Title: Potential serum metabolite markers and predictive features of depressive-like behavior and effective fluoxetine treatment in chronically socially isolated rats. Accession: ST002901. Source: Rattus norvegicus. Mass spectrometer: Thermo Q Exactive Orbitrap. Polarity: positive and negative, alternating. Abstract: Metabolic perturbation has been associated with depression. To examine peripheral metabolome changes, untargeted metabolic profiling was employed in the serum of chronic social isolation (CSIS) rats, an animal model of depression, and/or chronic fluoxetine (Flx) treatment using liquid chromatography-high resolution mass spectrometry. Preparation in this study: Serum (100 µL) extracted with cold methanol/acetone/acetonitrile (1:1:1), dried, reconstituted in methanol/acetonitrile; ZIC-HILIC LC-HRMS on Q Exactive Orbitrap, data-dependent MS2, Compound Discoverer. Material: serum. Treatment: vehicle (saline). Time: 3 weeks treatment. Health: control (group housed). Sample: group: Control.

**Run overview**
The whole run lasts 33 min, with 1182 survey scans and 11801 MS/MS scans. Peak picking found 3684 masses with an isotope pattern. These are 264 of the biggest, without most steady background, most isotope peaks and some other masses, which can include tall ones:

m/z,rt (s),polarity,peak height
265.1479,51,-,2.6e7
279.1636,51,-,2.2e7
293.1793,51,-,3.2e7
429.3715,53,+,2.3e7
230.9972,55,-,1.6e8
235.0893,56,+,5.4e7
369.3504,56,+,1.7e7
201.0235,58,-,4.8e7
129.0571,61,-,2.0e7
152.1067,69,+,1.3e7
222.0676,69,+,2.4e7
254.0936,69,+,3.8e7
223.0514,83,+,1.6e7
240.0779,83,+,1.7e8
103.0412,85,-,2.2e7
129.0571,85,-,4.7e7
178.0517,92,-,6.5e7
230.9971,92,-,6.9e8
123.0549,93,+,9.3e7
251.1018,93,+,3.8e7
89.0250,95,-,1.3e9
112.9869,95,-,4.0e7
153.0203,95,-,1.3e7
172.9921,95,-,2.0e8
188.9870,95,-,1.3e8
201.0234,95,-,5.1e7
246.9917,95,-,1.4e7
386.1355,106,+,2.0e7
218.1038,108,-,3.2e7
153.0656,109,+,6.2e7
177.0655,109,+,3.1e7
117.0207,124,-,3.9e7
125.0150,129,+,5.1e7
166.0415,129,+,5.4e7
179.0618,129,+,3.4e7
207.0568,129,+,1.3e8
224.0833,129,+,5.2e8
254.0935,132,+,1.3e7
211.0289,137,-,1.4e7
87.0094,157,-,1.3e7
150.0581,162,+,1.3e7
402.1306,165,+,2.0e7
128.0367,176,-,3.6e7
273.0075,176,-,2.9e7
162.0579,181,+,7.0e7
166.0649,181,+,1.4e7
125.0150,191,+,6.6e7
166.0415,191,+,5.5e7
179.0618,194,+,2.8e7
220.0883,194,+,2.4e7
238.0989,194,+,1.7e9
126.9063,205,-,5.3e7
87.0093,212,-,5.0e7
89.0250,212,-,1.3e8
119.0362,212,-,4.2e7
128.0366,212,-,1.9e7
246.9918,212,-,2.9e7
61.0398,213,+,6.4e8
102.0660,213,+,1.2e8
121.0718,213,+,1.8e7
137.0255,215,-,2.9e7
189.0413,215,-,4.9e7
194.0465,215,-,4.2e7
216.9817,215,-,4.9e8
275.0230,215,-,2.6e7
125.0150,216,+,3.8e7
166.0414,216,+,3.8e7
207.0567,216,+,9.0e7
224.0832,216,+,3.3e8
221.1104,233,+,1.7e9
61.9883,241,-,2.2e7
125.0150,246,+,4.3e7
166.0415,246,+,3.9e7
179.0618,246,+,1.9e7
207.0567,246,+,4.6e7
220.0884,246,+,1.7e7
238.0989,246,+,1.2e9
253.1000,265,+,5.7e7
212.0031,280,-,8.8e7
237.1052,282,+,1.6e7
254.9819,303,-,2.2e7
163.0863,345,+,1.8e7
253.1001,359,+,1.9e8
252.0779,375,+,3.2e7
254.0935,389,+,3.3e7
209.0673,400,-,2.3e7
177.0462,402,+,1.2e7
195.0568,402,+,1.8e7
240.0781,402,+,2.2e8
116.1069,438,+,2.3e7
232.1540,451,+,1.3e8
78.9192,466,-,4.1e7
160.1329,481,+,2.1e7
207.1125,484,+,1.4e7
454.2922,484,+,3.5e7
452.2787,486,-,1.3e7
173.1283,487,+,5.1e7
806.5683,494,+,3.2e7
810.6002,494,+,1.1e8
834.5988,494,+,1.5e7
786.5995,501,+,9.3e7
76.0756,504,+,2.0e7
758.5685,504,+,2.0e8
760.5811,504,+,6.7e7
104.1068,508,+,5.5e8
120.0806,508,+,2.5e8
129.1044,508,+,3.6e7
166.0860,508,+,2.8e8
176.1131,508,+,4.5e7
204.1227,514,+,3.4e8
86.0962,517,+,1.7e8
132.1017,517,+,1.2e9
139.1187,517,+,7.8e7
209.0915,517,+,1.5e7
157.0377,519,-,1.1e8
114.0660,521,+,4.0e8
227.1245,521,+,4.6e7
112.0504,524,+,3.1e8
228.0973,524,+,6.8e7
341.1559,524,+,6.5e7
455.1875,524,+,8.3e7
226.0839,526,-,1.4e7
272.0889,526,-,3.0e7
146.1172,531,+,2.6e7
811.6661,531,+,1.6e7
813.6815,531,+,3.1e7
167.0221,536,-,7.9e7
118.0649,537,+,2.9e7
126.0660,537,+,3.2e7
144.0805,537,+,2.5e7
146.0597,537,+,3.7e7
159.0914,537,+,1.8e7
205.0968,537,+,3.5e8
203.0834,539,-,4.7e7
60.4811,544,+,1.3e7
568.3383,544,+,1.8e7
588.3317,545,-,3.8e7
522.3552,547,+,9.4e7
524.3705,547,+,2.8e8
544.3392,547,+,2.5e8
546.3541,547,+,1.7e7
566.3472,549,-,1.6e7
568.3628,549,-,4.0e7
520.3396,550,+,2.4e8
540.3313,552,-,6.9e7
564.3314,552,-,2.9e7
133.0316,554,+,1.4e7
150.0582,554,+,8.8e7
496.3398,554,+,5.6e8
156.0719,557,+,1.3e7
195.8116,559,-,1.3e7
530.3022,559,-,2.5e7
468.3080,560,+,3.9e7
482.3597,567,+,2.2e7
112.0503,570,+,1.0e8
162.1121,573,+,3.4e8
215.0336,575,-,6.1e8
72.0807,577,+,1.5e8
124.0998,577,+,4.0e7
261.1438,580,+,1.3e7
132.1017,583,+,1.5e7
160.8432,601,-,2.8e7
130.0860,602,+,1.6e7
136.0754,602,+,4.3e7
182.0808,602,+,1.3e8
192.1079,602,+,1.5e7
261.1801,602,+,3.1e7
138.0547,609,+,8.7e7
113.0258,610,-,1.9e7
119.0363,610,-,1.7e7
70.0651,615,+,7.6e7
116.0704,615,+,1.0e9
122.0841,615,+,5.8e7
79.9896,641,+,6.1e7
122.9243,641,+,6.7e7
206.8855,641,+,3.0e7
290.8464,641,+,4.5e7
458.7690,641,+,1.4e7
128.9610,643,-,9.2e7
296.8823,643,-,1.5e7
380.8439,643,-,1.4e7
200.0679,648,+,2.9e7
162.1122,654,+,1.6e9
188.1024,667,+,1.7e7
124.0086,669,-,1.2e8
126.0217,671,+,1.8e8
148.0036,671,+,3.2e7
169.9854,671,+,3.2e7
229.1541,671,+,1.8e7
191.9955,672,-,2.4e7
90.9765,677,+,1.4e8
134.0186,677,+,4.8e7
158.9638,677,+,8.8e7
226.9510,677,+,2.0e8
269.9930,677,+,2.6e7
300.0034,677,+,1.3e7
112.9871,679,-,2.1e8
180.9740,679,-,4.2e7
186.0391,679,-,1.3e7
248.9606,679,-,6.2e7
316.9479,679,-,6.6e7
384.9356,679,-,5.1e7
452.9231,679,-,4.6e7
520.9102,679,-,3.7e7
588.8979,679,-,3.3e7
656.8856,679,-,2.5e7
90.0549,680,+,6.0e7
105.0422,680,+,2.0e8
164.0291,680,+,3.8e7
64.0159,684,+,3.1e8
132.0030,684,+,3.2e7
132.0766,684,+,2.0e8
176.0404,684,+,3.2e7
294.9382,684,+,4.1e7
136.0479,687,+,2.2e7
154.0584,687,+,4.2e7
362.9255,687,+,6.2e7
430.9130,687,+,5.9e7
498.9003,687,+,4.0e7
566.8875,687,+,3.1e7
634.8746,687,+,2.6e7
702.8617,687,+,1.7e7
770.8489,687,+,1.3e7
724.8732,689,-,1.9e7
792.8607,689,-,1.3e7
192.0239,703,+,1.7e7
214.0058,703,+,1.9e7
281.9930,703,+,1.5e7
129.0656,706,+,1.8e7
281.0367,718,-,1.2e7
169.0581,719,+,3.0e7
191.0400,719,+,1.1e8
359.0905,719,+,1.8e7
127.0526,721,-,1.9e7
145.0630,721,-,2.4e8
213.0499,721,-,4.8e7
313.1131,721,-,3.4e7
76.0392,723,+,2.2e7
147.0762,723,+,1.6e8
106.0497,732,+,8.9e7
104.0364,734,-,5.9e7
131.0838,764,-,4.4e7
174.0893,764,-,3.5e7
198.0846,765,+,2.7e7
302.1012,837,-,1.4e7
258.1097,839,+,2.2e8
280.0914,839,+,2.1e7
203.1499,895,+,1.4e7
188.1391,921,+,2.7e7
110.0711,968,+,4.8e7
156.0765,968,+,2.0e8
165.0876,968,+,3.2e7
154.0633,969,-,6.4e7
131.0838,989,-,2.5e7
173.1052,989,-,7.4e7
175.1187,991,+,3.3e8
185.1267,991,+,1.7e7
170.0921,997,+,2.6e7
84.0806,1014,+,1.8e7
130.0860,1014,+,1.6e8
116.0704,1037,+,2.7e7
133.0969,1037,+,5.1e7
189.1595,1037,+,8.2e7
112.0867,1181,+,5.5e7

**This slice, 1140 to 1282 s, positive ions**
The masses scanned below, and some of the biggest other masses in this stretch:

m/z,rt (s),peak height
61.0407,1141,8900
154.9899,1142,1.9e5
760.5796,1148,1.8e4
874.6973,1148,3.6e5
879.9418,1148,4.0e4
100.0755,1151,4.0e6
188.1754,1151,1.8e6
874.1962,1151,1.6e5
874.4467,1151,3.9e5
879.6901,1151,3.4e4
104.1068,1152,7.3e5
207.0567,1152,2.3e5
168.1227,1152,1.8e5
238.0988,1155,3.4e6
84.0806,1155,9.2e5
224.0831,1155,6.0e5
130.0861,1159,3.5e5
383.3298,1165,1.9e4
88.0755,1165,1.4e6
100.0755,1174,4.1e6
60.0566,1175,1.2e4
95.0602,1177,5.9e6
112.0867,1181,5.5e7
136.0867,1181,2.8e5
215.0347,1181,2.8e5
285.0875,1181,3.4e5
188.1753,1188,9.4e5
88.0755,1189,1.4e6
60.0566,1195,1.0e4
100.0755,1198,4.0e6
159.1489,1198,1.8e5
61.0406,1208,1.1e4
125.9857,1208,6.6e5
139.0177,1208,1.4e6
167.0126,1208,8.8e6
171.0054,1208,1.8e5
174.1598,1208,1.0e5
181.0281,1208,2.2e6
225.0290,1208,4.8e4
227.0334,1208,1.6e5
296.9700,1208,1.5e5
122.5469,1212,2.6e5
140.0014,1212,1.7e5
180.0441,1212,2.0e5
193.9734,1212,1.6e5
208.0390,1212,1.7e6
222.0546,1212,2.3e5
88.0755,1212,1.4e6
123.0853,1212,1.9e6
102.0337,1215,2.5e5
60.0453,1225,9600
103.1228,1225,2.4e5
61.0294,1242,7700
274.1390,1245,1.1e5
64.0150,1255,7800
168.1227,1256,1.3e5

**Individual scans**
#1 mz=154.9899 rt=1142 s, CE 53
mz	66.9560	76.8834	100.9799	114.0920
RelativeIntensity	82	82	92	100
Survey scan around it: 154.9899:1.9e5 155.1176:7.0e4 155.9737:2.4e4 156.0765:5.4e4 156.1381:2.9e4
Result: Reads as inorganic or metal-containing ion.

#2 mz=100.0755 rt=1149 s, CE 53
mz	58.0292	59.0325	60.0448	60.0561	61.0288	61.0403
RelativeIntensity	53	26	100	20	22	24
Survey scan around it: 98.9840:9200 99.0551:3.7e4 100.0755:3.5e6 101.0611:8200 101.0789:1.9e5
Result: The ion is C5H10NO+. May be an in-source fragment.
Peak assignments:
- 58.0292 C2H4NO+
- 60.0448 C2H6NO+

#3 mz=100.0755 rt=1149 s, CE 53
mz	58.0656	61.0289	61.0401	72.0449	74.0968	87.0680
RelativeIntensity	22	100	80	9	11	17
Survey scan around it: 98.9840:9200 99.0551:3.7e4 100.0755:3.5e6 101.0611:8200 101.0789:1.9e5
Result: Best ion formula, uncertain: C5H10NO+. A better scan would help confirm this. Some main peaks are unassigned, so the spectrum may be mixed.

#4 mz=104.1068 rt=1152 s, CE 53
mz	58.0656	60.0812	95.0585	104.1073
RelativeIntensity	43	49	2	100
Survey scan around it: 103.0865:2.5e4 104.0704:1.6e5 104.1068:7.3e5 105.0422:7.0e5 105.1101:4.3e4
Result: The ion is C5H14NO+. Class: Organonitrogen compounds.
Peak assignments:
- 58.0656 C3H8N+
- 60.0812 C3H10N+
- 104.1073 C5H14NO+ precursor

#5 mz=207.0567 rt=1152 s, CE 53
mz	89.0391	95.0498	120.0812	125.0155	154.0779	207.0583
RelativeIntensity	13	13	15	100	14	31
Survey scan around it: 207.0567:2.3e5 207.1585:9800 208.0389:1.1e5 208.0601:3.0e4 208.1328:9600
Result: The ion is best explained as C12H12ClO+.
Peak assignments:
- 89.0391 C7H5+
- 95.0498 C6H7O+
- 125.0155 C7H6Cl+
- 154.0779 C12H10+•
- 207.0583 C12H12ClO+ precursor

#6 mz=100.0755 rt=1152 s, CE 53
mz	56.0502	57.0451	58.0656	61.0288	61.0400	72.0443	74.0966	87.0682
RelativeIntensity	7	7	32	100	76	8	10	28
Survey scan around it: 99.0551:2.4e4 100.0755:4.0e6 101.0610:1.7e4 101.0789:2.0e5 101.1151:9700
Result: The ion is C5H10NO+. Some main peaks are unassigned, so the spectrum may be mixed.

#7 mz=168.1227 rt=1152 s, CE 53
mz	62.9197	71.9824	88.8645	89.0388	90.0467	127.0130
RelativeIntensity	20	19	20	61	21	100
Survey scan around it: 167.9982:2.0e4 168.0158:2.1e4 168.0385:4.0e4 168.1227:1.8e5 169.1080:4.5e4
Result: Best ion formula, uncertain: C6H18NO4+. Some main peaks are unassigned, so the spectrum may be mixed.

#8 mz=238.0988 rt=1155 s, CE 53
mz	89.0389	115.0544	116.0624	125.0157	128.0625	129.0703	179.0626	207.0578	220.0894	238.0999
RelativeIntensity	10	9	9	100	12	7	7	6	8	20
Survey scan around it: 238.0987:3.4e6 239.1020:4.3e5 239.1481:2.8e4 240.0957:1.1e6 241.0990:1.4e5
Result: [M+H]+, C13H16ClNO, CNC1(c2ccccc2Cl)CCCCC1=O, Ketamine [level 2]. Class: Benzenoids / Benzene and substituted derivatives.
Peak assignments:
- 89.0389 C7H5+
- 115.0544 C9H7+
- 125.0157 C7H6Cl+ chlorobenzyl
- 128.0625 C10H8+•
- 129.0703 C10H9+
- 238.0999 C13H17ClNO+ precursor

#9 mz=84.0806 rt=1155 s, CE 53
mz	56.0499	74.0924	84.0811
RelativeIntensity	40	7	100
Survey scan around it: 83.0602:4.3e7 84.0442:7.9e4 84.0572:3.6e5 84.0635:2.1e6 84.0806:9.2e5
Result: The ion is C5H10N+.
Peak assignments:
- 56.0499 C3H6N+
- 84.0811 C5H10N+ precursor
Ranked candidates:
- Pentanenitrile, CCCCC#N as [M+H]+ 0.12
- N-Butylformamide, CCCCNC=O as [M+H-H2O]+ 0.05
- Diethylformamide, CCN(C=O)CC as [M+H-H2O]+ 0.03
- something else 0.80

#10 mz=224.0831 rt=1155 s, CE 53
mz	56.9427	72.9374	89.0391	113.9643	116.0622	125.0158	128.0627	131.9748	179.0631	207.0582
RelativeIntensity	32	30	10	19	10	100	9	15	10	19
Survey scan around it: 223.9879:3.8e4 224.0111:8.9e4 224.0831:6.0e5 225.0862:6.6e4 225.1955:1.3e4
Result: The ion is C12H15ClNO+. Class: Benzene and substituted derivatives.
Peak assignments:
- 89.0391 C7H5+
- 116.0622 C9H8+•
- 125.0158 C7H6Cl+
- 179.0631 C11H12Cl+
- 207.0582 C12H12ClO+

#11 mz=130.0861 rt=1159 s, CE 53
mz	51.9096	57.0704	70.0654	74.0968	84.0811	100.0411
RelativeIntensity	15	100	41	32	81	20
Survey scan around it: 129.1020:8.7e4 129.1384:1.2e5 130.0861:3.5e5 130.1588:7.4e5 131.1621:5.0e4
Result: Ion C6H12NO2+, likely [M+H]+ of C6H11NO2; structure open.
Peak assignments:
- 57.0704 C4H9+
- 70.0654 C4H8N+
- 74.0968 C4H12N+
- 84.0811 C5H10N+
Ranked candidates for C6H11NO2 [M+H]+:
- 2-iminohexanoic acid, CCCCC(=N)C(=O)O 0.04
- 2-imino-3-methylpentanoic acid, CCC(C)C(=N)C(=O)O 0.04
- Pipecolic acid, O=C(O)C1CCCCN1 0.03
- something else 0.89

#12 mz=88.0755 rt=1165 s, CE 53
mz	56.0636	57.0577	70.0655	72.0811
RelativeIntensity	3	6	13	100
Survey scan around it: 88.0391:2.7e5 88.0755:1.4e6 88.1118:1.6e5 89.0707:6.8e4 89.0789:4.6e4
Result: Ion C4H10NO+, likely [M+H]+ of C4H9NO; structure open.

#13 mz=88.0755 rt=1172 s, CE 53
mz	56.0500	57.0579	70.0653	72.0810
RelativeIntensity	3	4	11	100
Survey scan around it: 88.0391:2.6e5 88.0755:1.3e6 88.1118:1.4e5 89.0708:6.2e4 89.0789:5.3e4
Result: Ion C4H10NO+, likely [M+H]+ of C4H9NO; structure open.

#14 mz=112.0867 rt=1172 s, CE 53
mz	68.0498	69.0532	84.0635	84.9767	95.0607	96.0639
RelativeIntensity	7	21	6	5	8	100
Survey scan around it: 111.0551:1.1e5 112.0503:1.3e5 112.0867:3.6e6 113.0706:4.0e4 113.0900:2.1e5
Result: The ion is C5H10N3+. Some main peaks are unassigned, so the spectrum may be mixed.

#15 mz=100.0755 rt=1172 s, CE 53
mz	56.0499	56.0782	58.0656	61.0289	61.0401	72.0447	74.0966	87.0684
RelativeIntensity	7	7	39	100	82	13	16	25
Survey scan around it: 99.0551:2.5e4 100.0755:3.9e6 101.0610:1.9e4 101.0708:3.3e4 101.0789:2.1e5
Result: The ion is C5H10NO+. Some main peaks are unassigned, so the spectrum may be mixed.

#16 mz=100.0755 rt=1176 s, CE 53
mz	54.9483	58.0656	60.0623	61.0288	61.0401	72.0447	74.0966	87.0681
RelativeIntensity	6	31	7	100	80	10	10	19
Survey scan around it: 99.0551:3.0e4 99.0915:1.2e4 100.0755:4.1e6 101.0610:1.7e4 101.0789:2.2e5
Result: The ion is C5H10NO+. A better scan would help confirm this. Some main peaks are unassigned, so the spectrum may be mixed.

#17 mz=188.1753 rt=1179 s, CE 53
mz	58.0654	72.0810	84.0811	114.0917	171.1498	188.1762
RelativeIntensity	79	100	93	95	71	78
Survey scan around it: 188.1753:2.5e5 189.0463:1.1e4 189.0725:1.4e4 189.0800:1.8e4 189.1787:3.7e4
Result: Ion C9H22N3O+, likely [M+H]+ of C9H21N3O; structure open. Class: Carboximidic acids and derivatives.
Peak assignments:
- 58.0654 C3H8N+
- 72.0810 C4H10N+
- 84.0811 C5H10N+
- 114.0917 C6H12NO+
- 171.1498 C9H19N2O+
- 188.1762 C9H22N3O+ precursor

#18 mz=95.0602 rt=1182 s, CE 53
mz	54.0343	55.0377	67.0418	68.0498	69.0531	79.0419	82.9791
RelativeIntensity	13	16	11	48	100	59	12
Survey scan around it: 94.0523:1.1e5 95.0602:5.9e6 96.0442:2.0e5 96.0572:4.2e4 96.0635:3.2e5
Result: The ion is C5H7N2+.
Peak assignments:
- 54.0343 C3H4N+
- 68.0498 C4H6N+
- 79.0419 C5H5N+•

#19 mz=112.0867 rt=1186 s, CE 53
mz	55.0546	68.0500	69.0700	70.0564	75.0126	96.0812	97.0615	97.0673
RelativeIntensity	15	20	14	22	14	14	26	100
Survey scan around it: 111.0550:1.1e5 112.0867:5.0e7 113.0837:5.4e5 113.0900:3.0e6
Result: Ion C5H10N3+, likely [M+H]+ of C5H9N3; structure open. Some main peaks are unassigned, so the spectrum may be mixed.

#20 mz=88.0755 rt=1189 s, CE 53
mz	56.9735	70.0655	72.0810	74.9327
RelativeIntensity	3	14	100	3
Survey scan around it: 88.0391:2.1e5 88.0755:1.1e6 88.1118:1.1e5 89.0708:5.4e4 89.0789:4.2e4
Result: Ion C4H10NO+, likely [M+H]+ of C4H9NO; structure open.

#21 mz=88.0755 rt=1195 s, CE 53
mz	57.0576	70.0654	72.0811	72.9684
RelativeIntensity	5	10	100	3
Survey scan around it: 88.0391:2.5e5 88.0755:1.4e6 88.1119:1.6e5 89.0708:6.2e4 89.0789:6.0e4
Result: The ion is C4H10NO+.

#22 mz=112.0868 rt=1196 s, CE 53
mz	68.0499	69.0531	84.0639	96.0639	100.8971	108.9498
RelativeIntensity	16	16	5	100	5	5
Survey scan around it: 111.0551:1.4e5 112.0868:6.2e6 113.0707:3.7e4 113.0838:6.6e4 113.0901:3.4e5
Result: The ion is C5H10N3+. Some main peaks are unassigned, so the spectrum may be mixed.

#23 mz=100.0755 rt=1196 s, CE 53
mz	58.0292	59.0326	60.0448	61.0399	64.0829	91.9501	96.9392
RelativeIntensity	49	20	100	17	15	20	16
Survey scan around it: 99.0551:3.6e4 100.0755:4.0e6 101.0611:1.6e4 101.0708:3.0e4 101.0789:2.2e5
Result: The ion is C5H10NO+. A better scan would help confirm this.
Peak assignments:
- 58.0292 C2H4NO+
- 60.0448 C2H6NO+

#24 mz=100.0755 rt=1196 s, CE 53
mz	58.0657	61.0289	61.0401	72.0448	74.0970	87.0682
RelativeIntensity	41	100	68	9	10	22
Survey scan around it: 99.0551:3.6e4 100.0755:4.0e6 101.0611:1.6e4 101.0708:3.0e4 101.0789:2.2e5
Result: The ion is C5H10NO+. Some main peaks are unassigned, so the spectrum may be mixed.

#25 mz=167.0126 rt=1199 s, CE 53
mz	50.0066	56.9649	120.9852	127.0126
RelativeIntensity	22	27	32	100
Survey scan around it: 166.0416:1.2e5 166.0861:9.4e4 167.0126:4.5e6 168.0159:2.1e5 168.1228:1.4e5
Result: Reads as calcium adduct ion (CaC5H7N2O2+). A better scan would help confirm this.

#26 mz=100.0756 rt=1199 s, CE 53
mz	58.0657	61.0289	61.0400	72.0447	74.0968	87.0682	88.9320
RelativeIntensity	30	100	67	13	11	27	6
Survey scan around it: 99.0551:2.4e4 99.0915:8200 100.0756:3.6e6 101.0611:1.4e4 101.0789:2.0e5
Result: The ion is C5H10NO+. Some main peaks are unassigned, so the spectrum may be mixed.

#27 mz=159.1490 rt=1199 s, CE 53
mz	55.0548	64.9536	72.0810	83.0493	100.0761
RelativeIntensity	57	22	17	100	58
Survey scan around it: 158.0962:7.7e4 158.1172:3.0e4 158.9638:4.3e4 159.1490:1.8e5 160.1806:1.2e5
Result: The ion is C8H19N2O+.
Peak assignments:
- 55.0548 C4H7+
- 72.0810 C4H10N+
- 83.0493 C5H7O+
- 100.0761 C5H10NO+
Ranked candidates for C8H19N2O [M]+:
- (5-amino-5-oxopentyl)-trimethylazanium, C[N+](C)(C)CCCCC(N)=O 0.07
- (5-amino-5-oxopentan-2-yl)-trimethylazanium, CC(CCC(N)=O)[N+](C)(C)C 0.04
- CC(CC(N)=O)C[N+](C)(C)C (in silico) 0.03
- something else 0.86

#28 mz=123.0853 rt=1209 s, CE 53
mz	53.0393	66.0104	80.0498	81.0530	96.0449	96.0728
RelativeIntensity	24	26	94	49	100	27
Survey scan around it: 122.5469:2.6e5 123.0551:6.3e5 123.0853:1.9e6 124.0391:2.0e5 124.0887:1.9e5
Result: Formula: undetermined. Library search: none.

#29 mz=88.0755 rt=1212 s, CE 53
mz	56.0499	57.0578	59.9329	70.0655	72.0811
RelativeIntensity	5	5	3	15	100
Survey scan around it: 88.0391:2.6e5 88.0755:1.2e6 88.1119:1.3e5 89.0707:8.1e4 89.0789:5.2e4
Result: Ion C4H10NO+, likely [M+H]+ of C4H9NO; structure open.

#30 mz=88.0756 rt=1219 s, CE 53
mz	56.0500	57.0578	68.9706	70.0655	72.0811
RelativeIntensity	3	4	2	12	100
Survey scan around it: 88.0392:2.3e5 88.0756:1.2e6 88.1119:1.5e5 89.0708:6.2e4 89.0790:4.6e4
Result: Ion C4H10NO+, likely [M+H]+ of C4H9NO; structure open.

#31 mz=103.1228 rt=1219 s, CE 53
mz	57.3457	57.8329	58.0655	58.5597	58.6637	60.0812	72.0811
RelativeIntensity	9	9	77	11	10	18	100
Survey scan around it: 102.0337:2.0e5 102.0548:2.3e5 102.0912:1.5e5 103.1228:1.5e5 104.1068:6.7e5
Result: Ion C5H15N2+, likely [M+H]+ of C5H14N2; structure open.
Peak assignments:
- 58.0655 C3H8N+
- 60.0812 C3H10N+
- 72.0811 C4H10N+

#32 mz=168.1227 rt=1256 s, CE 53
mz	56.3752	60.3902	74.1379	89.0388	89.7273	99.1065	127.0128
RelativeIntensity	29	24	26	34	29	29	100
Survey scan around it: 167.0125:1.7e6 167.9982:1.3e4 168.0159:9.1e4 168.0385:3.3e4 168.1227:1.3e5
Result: Best ion formula, uncertain: C6H18NO4+. Some main peaks are unassigned, so the spectrum may be mixed. The spectrum may be mixed.

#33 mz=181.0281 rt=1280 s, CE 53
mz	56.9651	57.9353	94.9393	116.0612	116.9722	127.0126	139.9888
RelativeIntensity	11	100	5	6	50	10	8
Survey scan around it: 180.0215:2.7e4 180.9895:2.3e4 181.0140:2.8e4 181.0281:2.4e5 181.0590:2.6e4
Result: Reads as inorganic or metal-containing ion.

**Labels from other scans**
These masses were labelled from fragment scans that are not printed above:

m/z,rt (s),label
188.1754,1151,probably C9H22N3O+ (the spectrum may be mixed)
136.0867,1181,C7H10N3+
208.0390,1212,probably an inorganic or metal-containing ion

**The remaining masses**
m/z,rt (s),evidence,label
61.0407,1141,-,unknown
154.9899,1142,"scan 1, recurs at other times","probably an inorganic or metal-containing ion (perhaps background, or a peak's tail)"
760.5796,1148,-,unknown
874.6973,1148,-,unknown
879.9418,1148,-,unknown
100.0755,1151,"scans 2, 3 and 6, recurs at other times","C5H10NO+ (perhaps background, or a peak's tail)"
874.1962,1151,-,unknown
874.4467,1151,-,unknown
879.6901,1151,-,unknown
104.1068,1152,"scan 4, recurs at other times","C5H14NO+ (perhaps background, or a peak's tail)"
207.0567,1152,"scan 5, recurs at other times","C12H12ClO+ (perhaps background, or a peak's tail)"
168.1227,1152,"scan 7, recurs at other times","tentatively C6H18NO4+ (the spectrum may be mixed) (perhaps background, or a peak's tail)"
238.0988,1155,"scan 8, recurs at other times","putatively Ketamine, C13H16ClNO [M+H]+ (perhaps background, or a peak's tail)"
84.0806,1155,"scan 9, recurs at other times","C5H10N+ (perhaps background, or a peak's tail)"
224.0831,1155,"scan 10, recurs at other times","C12H15ClNO+ (perhaps background, or a peak's tail)"
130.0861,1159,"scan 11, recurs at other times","probably C6H11NO2 [M+H]+ (perhaps background, or a peak's tail)"
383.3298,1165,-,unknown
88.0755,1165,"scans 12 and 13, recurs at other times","probably C4H9NO [M+H]+ (perhaps background, or a peak's tail)"
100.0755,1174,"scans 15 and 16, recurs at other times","probably C5H10NO+ (the spectrum may be mixed) (perhaps background, or a peak's tail)"
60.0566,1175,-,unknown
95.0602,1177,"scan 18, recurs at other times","C5H7N2+ (perhaps background, or a peak's tail)"
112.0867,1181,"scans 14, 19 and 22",probably C5H9N3 [M+H]+ (the spectrum may be mixed)
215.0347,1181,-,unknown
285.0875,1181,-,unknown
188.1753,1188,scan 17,probably C9H21N3O [M+H]+
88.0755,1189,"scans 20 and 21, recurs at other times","probably C4H9NO [M+H]+ (perhaps background, or a peak's tail)"
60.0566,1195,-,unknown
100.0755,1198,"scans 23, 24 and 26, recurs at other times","probably C5H10NO+ (perhaps background, or a peak's tail)"
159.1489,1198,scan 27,C8H19N2O+
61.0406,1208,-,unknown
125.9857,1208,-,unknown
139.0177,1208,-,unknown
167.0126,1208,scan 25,probably a calcium adduct ion
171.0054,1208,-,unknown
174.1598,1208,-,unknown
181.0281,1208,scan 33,probably an inorganic or metal-containing ion
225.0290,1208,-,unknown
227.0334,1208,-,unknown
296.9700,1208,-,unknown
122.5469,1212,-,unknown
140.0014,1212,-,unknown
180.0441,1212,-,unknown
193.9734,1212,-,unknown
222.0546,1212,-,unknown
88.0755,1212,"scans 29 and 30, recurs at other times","probably C4H9NO [M+H]+ (perhaps background, or a peak's tail)"
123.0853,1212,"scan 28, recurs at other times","unknown (perhaps background, or a peak's tail)"
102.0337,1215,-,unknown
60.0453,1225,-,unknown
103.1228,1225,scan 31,probably C5H14N2 [M+H]+
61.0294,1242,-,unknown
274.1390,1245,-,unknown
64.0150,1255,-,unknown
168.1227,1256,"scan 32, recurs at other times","tentatively C6H18NO4+ (the spectrum may be mixed) (perhaps background, or a peak's tail)"